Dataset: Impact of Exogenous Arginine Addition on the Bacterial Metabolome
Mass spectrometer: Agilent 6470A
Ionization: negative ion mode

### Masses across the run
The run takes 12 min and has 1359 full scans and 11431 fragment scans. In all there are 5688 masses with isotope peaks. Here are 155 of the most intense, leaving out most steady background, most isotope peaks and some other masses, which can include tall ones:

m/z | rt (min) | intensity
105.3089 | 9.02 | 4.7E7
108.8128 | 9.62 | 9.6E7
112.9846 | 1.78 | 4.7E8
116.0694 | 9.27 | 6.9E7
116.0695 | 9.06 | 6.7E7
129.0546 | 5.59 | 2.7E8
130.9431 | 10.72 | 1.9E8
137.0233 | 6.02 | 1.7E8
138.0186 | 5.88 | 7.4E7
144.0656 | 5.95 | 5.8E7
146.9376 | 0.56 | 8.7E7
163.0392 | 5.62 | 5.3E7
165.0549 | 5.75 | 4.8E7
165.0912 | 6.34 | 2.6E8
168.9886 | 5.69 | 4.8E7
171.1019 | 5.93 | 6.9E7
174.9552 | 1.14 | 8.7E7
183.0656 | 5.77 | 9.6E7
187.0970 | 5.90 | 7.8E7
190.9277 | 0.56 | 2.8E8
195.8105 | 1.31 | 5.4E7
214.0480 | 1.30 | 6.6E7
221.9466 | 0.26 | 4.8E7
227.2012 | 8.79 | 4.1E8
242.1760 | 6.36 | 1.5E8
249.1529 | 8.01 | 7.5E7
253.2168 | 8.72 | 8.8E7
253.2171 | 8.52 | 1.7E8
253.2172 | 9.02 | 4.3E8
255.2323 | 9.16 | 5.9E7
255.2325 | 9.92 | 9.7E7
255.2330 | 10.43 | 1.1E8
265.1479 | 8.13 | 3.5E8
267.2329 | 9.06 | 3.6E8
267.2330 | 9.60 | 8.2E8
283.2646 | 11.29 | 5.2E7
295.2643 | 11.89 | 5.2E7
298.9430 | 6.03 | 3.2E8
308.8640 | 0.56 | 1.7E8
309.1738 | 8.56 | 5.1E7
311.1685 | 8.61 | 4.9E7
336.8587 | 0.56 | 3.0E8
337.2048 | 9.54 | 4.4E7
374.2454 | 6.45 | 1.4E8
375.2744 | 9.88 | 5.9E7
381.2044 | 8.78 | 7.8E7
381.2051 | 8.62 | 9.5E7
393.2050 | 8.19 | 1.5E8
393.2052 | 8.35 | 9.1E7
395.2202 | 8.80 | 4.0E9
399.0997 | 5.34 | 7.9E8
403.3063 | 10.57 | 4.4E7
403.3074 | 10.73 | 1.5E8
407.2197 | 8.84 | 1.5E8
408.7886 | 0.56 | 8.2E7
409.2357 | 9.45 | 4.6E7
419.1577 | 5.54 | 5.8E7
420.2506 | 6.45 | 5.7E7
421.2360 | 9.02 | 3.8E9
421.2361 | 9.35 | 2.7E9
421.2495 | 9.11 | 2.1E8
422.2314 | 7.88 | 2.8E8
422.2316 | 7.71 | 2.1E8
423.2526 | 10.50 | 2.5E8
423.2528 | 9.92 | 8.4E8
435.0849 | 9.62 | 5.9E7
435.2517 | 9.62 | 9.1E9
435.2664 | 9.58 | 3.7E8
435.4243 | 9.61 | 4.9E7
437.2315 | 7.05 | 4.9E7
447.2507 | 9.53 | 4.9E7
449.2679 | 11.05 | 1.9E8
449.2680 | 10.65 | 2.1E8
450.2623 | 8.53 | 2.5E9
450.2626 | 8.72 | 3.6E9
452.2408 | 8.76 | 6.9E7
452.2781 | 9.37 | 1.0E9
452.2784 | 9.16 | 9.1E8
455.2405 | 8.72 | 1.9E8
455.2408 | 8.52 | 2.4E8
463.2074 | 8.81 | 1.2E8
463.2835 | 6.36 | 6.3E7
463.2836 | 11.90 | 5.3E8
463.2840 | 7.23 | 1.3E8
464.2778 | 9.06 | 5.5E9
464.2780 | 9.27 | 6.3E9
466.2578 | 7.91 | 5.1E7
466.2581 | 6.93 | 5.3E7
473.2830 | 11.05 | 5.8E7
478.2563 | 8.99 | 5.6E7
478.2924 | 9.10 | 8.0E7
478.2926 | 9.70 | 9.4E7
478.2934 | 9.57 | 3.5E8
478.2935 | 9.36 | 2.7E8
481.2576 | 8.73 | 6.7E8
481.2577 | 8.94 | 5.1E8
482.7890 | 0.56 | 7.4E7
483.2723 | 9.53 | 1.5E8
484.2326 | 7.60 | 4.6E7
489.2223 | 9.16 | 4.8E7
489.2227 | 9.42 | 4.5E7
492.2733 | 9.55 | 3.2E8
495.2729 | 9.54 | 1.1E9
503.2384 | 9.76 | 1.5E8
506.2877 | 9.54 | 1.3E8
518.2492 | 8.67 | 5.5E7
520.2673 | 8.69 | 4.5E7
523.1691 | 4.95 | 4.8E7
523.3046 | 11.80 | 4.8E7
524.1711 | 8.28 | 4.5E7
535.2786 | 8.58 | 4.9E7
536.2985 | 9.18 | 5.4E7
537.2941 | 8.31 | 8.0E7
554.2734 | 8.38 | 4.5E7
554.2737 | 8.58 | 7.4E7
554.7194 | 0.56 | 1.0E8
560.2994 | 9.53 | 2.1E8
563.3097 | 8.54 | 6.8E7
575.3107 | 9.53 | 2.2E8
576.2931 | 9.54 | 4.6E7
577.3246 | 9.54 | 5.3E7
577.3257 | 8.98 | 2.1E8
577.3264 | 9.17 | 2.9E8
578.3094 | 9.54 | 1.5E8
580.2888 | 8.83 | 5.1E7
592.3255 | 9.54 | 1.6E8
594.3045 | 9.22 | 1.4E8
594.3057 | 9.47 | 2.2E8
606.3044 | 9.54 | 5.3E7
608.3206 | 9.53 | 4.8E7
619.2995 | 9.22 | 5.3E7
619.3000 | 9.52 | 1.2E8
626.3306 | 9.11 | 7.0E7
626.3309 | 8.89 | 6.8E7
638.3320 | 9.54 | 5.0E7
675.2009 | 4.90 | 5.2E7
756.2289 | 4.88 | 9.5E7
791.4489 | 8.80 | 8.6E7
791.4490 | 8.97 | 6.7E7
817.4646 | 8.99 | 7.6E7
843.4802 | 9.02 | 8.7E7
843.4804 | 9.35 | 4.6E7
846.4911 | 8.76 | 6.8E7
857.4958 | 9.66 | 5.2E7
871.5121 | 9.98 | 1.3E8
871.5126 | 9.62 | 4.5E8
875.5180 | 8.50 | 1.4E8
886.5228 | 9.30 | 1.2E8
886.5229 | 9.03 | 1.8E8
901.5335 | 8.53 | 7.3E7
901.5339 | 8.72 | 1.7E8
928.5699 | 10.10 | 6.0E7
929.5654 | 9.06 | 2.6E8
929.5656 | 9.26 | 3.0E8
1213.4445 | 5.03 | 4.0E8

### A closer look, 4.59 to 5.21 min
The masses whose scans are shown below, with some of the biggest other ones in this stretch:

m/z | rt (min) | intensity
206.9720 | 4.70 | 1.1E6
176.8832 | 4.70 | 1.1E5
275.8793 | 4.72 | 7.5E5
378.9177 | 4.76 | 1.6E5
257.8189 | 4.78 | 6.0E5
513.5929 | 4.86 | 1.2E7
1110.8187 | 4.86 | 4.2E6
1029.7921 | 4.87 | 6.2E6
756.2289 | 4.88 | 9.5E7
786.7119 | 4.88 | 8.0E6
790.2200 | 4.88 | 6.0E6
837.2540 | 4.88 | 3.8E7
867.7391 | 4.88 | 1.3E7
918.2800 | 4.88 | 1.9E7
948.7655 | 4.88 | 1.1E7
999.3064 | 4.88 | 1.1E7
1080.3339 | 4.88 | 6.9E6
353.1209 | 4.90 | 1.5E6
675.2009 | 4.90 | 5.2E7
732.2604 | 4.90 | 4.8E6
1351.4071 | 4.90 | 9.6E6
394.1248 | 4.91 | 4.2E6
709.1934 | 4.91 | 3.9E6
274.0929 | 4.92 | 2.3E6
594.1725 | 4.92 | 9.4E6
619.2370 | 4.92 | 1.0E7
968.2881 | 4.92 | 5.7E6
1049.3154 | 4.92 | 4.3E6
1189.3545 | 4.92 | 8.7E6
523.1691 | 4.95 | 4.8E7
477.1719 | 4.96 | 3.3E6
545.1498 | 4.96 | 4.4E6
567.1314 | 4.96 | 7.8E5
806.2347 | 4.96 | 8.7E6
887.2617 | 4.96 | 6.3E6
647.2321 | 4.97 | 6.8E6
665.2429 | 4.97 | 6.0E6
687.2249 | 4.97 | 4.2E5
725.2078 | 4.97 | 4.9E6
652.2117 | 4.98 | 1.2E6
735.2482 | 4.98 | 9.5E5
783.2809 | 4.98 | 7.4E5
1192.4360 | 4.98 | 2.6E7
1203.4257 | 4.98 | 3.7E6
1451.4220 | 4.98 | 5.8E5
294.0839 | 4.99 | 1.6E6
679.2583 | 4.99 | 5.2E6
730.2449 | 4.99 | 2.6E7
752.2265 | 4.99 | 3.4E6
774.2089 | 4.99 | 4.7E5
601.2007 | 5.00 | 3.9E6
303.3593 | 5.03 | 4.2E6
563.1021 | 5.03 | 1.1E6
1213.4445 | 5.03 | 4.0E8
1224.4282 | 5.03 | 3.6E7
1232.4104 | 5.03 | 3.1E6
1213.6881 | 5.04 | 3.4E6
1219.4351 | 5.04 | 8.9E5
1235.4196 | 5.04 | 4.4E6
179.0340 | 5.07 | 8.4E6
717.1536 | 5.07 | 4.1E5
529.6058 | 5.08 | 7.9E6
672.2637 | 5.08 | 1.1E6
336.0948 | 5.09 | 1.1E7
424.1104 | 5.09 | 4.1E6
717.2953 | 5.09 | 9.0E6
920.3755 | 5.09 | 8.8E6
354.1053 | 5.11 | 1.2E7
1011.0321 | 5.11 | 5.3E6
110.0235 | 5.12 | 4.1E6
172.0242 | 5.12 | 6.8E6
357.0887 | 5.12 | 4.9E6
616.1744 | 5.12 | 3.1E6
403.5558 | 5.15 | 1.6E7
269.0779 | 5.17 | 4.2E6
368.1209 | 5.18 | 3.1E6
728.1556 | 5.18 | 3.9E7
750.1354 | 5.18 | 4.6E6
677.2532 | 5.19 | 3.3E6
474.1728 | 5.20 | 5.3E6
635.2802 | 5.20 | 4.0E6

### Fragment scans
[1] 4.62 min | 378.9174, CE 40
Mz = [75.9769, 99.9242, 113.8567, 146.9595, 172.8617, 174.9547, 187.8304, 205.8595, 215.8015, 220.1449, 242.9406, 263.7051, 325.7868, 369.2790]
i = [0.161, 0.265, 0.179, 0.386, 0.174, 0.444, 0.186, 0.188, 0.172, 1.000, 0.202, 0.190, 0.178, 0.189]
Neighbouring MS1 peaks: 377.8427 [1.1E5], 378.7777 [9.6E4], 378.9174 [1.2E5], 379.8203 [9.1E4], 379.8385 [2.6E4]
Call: Reads as inorganic or metal-containing ion. Confidence 0.65. The spectrum may be mixed.

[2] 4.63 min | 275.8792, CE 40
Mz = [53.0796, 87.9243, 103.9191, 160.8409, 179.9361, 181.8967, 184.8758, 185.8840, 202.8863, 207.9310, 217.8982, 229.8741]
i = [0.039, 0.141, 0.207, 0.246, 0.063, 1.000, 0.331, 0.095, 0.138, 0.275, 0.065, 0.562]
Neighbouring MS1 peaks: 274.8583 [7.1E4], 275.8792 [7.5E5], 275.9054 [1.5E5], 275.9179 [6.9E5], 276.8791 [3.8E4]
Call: Reads as inorganic or metal-containing ion. Confidence 0.80. The spectrum may be mixed.

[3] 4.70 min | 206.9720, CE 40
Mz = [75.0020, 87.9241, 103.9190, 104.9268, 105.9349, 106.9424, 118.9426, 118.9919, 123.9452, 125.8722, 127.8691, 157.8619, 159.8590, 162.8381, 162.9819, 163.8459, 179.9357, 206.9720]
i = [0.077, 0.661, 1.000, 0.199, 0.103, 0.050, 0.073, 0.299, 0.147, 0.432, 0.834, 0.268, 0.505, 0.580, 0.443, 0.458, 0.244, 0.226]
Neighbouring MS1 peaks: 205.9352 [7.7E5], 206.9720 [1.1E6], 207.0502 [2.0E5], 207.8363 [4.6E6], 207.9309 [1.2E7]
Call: Reads as inorganic or metal-containing ion. Confidence 0.80.

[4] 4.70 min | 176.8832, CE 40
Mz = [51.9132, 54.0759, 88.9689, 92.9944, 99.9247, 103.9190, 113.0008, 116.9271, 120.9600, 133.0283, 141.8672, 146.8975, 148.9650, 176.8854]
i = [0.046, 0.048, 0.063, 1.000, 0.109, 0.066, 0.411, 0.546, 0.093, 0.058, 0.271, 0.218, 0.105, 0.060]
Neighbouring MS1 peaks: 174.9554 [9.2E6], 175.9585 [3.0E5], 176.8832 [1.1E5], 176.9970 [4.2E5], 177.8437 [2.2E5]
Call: Reads as inorganic or metal-containing ion. Confidence 0.80. The spectrum may be mixed.

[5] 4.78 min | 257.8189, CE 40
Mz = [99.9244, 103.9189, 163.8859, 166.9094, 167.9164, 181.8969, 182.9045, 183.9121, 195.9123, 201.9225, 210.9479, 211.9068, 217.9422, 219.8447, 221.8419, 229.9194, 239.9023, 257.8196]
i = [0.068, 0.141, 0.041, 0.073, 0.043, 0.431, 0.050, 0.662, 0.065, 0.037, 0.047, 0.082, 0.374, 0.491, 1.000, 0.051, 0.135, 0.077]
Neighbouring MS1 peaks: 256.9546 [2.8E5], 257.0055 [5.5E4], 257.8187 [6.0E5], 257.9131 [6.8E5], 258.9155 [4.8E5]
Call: Reads as inorganic or metal-containing ion. Confidence 0.80. The spectrum may be mixed.

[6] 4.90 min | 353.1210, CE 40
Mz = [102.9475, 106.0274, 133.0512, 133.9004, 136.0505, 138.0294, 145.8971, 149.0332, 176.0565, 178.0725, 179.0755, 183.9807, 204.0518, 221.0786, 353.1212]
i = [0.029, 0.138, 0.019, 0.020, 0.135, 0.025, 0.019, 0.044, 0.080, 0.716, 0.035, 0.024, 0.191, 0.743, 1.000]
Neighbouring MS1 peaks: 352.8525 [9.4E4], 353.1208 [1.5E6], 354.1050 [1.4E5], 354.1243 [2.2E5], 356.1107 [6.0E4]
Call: C13H17N6O6-; most likely C13H18N6O6 as [M-H]-. No structure assigned. Confidence 0.96. Likely class: Purine nucleosides.
Annotated peaks:
  136.0505: C6H6N3O-
  176.0565: C7H6N5O- loss of C6H11NO5
  178.0725: C7H8N5O- loss of C6H9NO5
  204.0518: C8H6N5O2- loss of C5H11NO4
  221.0786: C8H9N6O2- loss of C5H8O4
  353.1212: C13H17N6O6- precursor

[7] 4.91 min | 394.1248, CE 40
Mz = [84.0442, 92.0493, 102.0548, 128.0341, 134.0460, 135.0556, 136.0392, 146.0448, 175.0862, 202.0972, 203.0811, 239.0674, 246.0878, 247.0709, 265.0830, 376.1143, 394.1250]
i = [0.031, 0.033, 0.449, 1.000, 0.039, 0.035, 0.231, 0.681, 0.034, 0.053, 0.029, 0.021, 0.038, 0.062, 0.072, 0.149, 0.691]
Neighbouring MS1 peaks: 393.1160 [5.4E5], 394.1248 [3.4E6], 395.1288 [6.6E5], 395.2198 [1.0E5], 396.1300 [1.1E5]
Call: C17H20N3O8-; most likely C17H21N3O8 as [M-H]-. No structure assigned. Confidence 0.99. Likely class: Carboxylic acids and derivatives.
Possible structures for C17H21N3O8 [M-H]- (probability):
  Nc1ccc(C(=O)NC(CCC(=O)O)C(=O)NC(CCC(=O)O)C(=O)O)cc1, p=0.08
  Nc1ccc(C(=O)NC(CCC(=O)NC(CCC(=O)O)C(=O)O)C(=O)O)cc1 (in silico), p=0.07
  something else, p=0.85
Annotated peaks:
  102.0548: C4H8NO2-
  128.0341: C5H6NO3-
  136.0392: C7H6NO2-
  146.0448: C5H8NO4-
  202.0972: C11H12N3O- loss of C6H8O7
  247.0709: C12H11N2O4- loss of C5H9NO4
  376.1143: C17H18N3O7- loss of H2O
  394.1250: C17H20N3O8- precursor

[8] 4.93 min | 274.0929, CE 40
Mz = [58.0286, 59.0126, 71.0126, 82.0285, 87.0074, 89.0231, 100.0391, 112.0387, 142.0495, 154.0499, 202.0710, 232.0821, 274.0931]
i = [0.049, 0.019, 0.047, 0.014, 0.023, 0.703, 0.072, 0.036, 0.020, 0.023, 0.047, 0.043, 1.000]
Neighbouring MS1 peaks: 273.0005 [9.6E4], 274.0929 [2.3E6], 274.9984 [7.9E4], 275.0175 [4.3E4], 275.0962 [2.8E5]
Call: Ion formula C11H16NO7-; adduct and structure open. Confidence 1.00.
Annotated peaks:
  58.0286: C2H4NO-
  71.0126: C3H3O2-
  89.0231: C3H5O3- loss of C8H11NO4
  100.0391: C4H6NO2- loss of C7H10O5
  112.0387: C5H6NO2- loss of C6H10O5
  202.0710: C8H12NO5- loss of C3H4O2
  232.0821: C9H14NO6- loss of C2H2O
  274.0931: C11H16NO7- precursor

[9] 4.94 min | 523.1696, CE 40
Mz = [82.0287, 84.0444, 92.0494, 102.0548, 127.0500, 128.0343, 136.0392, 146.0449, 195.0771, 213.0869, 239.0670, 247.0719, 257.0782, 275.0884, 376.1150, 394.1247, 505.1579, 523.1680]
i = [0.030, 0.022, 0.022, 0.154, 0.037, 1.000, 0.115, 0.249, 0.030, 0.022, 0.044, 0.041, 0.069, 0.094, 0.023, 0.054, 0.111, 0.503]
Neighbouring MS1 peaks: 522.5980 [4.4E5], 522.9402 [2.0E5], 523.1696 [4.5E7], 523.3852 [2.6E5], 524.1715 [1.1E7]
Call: C22H27N4O11-; most likely C22H28N4O11 as [M-H]-. No structure assigned. Confidence 0.93.
Possible structures for C22H28N4O11 [M-H]- (probability):
  Nc1ccc(C(=O)NC(CCC(=O)NC(CCC(=O)NC(CCC(=O)O)C(=O)O)C(=O)O)C(=O)O)cc1, p=0.49
  Nc1ccc(C(=O)NC(CCC(=O)O)C(=O)NC(CCC(=O)O)C(=O)NC(CCC(=O)O)C(=O)O)cc1, p=0.03
  something else, p=0.48
Annotated peaks:
  102.0548: C4H8NO2-
  128.0343: C5H6NO3-
  136.0392: C7H6NO2-
  146.0449: C5H8NO4-
  239.0670: C10H11N2O5-
  247.0719: C12H11N2O4-
  275.0884: C10H15N2O7-
  523.1680: C22H27N4O11- precursor

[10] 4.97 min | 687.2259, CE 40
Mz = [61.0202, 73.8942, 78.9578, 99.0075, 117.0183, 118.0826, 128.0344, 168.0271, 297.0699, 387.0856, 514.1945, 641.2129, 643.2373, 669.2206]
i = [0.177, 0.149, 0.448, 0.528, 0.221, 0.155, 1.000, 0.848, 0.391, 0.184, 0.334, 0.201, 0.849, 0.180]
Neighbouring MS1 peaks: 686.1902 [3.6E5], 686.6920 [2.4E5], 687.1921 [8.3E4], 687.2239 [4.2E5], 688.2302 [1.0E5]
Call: No annotation.

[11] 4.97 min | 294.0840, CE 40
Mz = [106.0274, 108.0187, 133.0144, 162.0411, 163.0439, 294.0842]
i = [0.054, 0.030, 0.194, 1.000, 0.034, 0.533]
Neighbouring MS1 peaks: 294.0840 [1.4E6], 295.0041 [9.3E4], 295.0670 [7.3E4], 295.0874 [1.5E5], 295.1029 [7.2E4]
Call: C11H12N5O5-; most likely C11H13N5O5 as [M-H]-. No structure assigned. Confidence 0.99. Likely class: Purine nucleosides.
Possible structures for C11H13N5O5 [M-H]- (probability):
  C=Nc1nc2c(ncn2C2OC(CO)C(O)C2O)c(=O)[nH]1 (in silico), p=0.17
  something else, p=0.83
Annotated peaks:
  162.0411: C6H4N5O- loss of C5H8O4
  294.0842: C11H12N5O5- precursor

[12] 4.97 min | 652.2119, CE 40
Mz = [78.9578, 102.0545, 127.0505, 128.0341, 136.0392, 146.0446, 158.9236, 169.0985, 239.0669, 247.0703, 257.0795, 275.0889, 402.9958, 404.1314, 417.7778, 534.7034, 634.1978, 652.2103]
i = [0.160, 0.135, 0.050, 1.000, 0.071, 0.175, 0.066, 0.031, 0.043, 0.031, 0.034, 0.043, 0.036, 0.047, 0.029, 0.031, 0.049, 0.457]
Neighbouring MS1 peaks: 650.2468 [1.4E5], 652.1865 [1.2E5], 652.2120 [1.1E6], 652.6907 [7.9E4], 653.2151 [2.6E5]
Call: Unassigned.

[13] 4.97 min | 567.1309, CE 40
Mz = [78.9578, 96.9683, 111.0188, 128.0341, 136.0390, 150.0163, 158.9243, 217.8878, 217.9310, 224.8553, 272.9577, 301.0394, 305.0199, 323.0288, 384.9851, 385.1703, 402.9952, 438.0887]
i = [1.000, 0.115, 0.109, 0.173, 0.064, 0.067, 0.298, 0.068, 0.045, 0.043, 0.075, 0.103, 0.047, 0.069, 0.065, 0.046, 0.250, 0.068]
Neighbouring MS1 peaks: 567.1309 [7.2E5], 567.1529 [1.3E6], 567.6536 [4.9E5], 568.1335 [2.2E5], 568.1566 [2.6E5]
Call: Not annotated. The spectrum may be mixed.

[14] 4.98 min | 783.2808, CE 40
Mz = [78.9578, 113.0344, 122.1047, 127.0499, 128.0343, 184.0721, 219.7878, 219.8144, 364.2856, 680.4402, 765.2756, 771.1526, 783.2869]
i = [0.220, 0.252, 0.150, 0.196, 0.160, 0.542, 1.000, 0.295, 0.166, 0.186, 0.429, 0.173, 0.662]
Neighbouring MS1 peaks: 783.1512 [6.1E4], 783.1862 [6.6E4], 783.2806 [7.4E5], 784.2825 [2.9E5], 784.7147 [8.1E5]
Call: Unknown.

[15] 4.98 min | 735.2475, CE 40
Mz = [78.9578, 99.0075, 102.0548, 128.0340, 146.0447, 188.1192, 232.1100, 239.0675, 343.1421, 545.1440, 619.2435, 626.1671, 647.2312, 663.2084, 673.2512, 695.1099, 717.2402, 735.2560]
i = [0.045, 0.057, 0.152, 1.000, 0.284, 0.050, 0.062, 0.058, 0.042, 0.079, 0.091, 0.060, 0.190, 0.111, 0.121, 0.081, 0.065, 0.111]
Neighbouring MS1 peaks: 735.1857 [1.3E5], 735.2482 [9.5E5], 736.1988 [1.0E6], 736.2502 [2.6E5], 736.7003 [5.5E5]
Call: No confident match or formula.

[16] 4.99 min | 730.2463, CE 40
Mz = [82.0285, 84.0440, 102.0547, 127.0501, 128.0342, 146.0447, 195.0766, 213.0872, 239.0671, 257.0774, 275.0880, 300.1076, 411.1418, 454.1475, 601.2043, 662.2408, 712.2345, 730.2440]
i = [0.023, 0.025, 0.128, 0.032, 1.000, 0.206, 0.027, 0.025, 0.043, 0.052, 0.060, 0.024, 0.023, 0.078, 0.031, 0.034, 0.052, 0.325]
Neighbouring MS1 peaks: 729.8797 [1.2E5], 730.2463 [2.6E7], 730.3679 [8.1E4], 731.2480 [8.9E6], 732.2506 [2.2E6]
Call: Tentative formulas, best first: C34H40N3O15- 0.25.

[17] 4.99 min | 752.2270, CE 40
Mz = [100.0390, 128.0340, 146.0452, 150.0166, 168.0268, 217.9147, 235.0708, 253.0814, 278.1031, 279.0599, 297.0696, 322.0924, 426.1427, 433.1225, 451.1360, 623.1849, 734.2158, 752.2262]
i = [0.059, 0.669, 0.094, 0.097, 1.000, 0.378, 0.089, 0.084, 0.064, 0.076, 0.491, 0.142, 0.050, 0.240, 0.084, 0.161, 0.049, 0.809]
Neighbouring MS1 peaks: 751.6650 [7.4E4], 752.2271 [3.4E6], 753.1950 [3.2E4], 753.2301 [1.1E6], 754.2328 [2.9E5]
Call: No annotation.

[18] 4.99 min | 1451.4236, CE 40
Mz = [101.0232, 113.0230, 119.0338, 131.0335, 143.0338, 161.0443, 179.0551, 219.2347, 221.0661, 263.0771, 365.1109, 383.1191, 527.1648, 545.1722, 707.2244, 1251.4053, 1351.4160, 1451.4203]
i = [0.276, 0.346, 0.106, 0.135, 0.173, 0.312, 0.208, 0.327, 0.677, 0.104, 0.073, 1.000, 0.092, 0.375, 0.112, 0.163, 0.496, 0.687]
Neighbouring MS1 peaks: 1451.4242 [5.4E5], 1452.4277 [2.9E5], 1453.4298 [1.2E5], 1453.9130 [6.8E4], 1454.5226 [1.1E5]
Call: Not annotated.

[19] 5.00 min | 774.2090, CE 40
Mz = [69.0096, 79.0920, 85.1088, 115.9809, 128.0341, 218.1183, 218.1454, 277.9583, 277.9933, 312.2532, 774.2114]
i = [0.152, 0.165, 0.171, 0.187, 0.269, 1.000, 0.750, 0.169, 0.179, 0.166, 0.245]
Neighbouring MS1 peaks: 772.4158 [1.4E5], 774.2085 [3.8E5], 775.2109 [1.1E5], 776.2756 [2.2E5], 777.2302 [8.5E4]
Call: No confident match or formula.

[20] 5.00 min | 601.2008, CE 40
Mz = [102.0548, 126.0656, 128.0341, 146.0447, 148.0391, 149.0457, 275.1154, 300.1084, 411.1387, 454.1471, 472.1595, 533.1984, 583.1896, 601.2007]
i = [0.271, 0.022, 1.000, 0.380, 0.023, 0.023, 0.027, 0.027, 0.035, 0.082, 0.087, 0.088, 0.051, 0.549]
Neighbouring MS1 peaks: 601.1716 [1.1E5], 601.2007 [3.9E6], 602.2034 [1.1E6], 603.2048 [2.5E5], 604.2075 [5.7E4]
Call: Best ion formula, uncertain: C25H29N8O10-. Confidence 0.66.
Possible structures for C25H30N8O10 [M-H]- (probability):
  Nc1nc2c(c(=O)[nH]1)NC(CN(C=O)c1ccc(C(=O)NC(CCC(=O)NC(CCC(=O)O)C(=O)O)C(=O)O)cc1)CN2, p=0.27
  Nc1nc2c(c(=O)[nH]1)N(C=O)C(CNc1ccc(C(=O)NC(CCC(=O)NC(CCC(=O)O)C(=O)O)C(=O)O)cc1)CN2, p=0.09
  something else, p=0.64
Annotated peaks:
  102.0548: C4H8NO2-
  128.0341: C5H6NO3-
  146.0447: C5H8NO4-
  533.1984: C23H29N6O9- loss of C2N2O
  583.1896: C25H27N8O9- loss of H2O
  601.2007: C25H29N8O10- precursor

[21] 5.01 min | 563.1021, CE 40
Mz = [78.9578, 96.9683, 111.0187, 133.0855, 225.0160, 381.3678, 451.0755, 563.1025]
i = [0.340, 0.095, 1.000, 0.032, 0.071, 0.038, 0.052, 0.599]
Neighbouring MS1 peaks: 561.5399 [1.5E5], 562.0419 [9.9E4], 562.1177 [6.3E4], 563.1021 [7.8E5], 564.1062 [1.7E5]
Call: Best ion formula, uncertain: C19H24N4O14P-. This scan alone may not settle the call. Confidence 0.70.
Possible structures for C19H25N4O14P [M-H]- (probability):
  COC1C(OP(=O)(O)OCC2OC(n3ccc(=O)[nH]c3=O)C(O)C2O)C(CO)OC1n1ccc(=O)[nH]c1=O, p=0.22
  COC1C(O)C(COP(=O)(O)OC2C(CO)OC(n3ccc(=O)[nH]c3=O)C2O)OC1n1ccc(=O)[nH]c1=O, p=0.08
  COC1C(O)C(COP(=O)(O)OC2C(O)C(CO)OC2n2ccc(=O)[nH]c2=O)OC1n1ccc(=O)[nH]c1=O, p=0.05
  O=c1ccn(C2OC(COP(=O)(O)OC3C(CO)OC(n4ccc(=O)[nH]c4=O)C3CO)C(O)C2O)c(=O)[nH]1, p=0.03
  something else, p=0.62
Annotated peaks:
  78.9578: O3P-
  96.9683: H2O4P-
  111.0187: C4H3N2O2-
  563.1025: C19H24N4O14P- precursor

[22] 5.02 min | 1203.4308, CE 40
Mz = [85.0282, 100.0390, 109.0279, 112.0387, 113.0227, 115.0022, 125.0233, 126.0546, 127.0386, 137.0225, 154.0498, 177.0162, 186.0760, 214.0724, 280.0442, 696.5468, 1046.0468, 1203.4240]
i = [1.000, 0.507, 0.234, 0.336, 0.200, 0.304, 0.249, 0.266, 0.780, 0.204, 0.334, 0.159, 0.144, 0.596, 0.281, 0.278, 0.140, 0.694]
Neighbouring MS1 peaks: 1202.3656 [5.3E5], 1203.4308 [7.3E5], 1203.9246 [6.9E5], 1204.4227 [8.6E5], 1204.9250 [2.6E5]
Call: Unassigned. The spectrum may be mixed.

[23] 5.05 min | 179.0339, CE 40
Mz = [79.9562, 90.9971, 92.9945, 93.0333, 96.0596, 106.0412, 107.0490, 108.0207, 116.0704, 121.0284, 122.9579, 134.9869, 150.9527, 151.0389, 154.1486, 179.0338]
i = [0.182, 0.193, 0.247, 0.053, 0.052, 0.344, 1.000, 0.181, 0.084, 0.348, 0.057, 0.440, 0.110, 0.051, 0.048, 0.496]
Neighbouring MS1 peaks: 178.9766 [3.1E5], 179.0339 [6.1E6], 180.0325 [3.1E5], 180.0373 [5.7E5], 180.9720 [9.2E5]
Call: C9H7O4-; most likely C9H8O4 as [M-H]-. No structure assigned. Confidence 0.84.
Possible structures for C9H8O4 [M-H]- (probability):
  2-hydroxy-3-(4-hydroxyphenyl)prop-2-enoic acid, O=C(O)C(O)=Cc1ccc(O)cc1, p=0.22
  something else, p=0.78
Annotated peaks:
  93.0333: C6H5O- loss of C3H2O3
  106.0412: C7H6O-•
  107.0490: C7H7O- loss of C2O3
  108.0207: C6H4O2-•
  121.0284: C7H5O2- loss of C2H2O2
  151.0389: C8H7O3- loss of CO
  179.0338: C9H7O4- precursor

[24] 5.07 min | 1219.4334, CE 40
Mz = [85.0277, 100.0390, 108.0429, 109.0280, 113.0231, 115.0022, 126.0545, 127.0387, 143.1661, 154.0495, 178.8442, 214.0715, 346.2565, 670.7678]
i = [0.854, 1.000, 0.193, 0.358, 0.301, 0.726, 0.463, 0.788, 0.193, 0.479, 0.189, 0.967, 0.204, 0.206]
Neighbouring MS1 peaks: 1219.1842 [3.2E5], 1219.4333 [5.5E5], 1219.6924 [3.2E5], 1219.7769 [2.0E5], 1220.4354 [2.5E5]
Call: Not annotated. The spectrum may be mixed.

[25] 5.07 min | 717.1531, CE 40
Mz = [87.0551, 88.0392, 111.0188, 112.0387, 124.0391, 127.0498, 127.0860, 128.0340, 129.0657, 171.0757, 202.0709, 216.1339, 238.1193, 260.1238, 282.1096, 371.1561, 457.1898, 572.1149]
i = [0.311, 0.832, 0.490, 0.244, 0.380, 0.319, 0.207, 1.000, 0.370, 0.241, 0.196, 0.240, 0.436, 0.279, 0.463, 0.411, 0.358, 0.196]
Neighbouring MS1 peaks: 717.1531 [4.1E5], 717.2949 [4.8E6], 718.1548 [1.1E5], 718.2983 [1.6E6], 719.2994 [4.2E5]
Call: Unknown. The spectrum may be mixed.

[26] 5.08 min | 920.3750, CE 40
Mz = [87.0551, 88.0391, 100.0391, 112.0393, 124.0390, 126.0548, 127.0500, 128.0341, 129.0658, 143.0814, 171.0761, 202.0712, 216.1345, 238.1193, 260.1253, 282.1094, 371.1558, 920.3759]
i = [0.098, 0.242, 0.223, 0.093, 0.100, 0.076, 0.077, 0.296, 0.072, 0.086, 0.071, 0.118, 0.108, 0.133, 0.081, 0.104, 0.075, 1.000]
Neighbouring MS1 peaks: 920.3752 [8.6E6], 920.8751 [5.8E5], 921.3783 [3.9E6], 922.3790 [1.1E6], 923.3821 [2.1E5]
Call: Unknown.

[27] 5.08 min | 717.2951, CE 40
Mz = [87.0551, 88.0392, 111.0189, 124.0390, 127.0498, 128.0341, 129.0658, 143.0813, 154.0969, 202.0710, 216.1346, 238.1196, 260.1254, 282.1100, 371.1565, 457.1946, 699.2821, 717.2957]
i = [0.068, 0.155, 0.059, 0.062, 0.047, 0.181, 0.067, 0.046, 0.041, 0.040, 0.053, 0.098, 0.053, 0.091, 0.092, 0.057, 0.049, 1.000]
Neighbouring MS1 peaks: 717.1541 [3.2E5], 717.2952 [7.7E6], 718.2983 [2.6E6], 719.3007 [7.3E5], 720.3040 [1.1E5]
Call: Neutral losses: H2O to 699.2821.

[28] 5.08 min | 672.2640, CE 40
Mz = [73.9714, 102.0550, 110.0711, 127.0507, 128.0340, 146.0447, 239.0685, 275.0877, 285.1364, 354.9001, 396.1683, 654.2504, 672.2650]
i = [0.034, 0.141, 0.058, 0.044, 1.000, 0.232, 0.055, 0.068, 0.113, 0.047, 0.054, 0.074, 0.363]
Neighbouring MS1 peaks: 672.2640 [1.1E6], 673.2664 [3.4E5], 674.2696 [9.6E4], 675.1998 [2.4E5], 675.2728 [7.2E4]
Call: No annotation.

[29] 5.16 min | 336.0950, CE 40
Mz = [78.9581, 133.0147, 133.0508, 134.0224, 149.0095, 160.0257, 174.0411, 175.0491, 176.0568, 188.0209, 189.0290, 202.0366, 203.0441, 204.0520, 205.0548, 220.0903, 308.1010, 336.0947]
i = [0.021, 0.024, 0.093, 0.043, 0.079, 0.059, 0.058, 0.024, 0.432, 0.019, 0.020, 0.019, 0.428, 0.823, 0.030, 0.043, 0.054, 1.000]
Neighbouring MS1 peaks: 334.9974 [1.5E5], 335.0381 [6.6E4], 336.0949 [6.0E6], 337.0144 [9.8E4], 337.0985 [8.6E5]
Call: C13H14N5O6-; most likely C13H15N5O6 as [M-H]-. No structure assigned. Confidence 0.97. Likely class: Purine nucleosides.
Annotated peaks:
  133.0508: C6H5N4-
  174.0411: C7H4N5O- loss of C6H10O5
  176.0568: C7H6N5O- loss of C6H8O5
  203.0441: C10H7N2O3- loss of C3H7N3O3
  204.0520: C8H6N5O2- loss of C5H8O4
  336.0947: C13H14N5O6- precursor

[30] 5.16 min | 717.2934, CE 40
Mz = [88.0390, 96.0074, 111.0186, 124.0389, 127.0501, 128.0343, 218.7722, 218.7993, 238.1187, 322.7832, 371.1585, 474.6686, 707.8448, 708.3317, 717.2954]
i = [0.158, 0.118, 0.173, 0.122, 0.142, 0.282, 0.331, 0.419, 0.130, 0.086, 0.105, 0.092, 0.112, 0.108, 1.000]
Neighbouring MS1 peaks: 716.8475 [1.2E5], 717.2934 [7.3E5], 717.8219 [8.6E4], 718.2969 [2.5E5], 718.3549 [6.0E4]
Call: C29H45N6O15-; most likely C29H46N6O15 as [M-H]-. No structure assigned. This scan alone may not settle the call. Confidence 0.87.
Annotated peaks:
  88.0390: C3H6NO2-
  111.0186: C4H3N2O2-
  124.0389: C6H6NO2-
  127.0501: C5H7N2O2-
  128.0343: C5H6NO3-
  238.1187: C11H16N3O3-
  717.2954: C29H45N6O15- precursor

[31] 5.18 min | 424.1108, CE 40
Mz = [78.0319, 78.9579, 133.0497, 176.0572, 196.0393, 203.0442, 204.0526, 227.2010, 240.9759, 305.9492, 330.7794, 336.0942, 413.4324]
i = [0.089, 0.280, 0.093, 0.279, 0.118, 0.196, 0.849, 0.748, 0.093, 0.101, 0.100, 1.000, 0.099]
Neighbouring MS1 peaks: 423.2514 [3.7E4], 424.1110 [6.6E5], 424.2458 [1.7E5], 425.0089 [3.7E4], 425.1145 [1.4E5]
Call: Best ion formula, uncertain: C14H17F3N5O7-. Another ion of the same compound would help confirm this. Confidence 0.64.
Annotated peaks:
  133.0497: C5H9O4-
  203.0442: C10H7N2O3-

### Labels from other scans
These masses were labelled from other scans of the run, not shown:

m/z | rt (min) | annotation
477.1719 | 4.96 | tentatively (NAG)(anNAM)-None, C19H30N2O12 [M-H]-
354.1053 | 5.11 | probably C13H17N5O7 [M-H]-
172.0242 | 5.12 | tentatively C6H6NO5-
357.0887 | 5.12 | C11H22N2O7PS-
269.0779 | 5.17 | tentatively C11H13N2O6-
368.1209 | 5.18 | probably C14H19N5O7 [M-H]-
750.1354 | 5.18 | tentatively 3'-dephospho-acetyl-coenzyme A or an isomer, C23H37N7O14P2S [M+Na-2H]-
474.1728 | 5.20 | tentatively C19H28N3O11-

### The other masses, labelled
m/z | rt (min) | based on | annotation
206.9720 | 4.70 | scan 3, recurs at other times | probably an inorganic or metal-containing ion (perhaps background, or a peak's tail)
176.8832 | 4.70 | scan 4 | probably an inorganic or metal-containing ion
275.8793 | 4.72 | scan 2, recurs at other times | probably an inorganic or metal-containing ion (perhaps background, or a peak's tail)
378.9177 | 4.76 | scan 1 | probably an inorganic or metal-containing ion
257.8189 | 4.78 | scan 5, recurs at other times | probably an inorganic or metal-containing ion (perhaps background, or a peak's tail)
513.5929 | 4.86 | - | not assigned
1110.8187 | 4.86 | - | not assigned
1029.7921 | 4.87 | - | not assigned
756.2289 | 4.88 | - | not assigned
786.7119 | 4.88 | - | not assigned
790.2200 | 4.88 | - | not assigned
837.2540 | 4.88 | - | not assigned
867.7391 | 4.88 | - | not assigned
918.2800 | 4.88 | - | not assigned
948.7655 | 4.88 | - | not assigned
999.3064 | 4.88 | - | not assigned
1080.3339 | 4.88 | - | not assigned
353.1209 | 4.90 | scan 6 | probably C13H18N6O6 [M-H]-
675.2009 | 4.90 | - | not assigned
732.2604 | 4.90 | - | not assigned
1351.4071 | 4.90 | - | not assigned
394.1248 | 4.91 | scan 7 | probably C17H21N3O8 [M-H]-
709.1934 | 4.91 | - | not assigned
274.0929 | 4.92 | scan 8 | C11H16NO7-
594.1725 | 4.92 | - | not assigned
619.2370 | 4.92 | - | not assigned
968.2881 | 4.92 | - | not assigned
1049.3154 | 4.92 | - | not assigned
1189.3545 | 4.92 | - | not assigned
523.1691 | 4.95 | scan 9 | probably C22H28N4O11 [M-H]-
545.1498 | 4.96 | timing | probably [M+Na-2H]- of the molecule that gives 523.1691 (C22H28N4O11)
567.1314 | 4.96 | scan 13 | not assigned
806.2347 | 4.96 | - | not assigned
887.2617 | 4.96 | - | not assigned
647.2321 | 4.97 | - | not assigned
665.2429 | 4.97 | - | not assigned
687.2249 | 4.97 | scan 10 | not assigned
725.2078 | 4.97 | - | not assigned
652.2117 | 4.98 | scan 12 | not assigned
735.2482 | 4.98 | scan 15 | not assigned
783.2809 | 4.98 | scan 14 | not assigned
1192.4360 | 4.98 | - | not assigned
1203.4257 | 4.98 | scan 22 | not assigned
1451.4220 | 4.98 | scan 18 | not assigned
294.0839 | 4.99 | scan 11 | probably C11H13N5O5 [M-H]-
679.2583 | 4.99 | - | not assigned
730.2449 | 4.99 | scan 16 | not assigned
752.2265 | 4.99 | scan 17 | not assigned
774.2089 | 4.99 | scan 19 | not assigned
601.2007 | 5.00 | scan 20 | tentatively C25H29N8O10-
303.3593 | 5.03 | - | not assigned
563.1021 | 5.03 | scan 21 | tentatively C19H24N4O14P-
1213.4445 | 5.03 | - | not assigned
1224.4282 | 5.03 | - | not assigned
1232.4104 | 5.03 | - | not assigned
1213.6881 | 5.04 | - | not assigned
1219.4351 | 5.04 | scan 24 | not assigned
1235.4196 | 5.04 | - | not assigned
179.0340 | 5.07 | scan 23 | probably C9H8O4 [M-H]-
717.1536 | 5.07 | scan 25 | not assigned
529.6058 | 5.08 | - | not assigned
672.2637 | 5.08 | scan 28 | not assigned
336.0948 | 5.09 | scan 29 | probably C13H15N5O6 [M-H]-
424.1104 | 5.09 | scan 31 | tentatively C14H17F3N5O7-
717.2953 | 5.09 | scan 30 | probably C29H46N6O15 [M-H]-
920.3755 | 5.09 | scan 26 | not assigned
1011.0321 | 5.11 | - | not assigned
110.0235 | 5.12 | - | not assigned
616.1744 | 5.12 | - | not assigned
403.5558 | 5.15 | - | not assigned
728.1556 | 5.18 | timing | probably [M-H]- of the molecule that gives 750.1354 (tentatively 3'-dephospho-acetyl-coenzyme A or an isomer)
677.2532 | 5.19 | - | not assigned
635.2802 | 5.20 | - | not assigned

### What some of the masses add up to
- At 4.95 min, 2 masses probably come from one molecule, C22H28N4O11: 523.1691 [M-H]- and 545.1498 [M+Na-2H]-.
- At 5.18 min, 2 masses probably come from one molecule, tentatively 3'-dephospho-acetyl-coenzyme A or an isomer (C23H37N7O14P2S): 750.1354 [M+Na-2H]- and 728.1556 [M-H]-.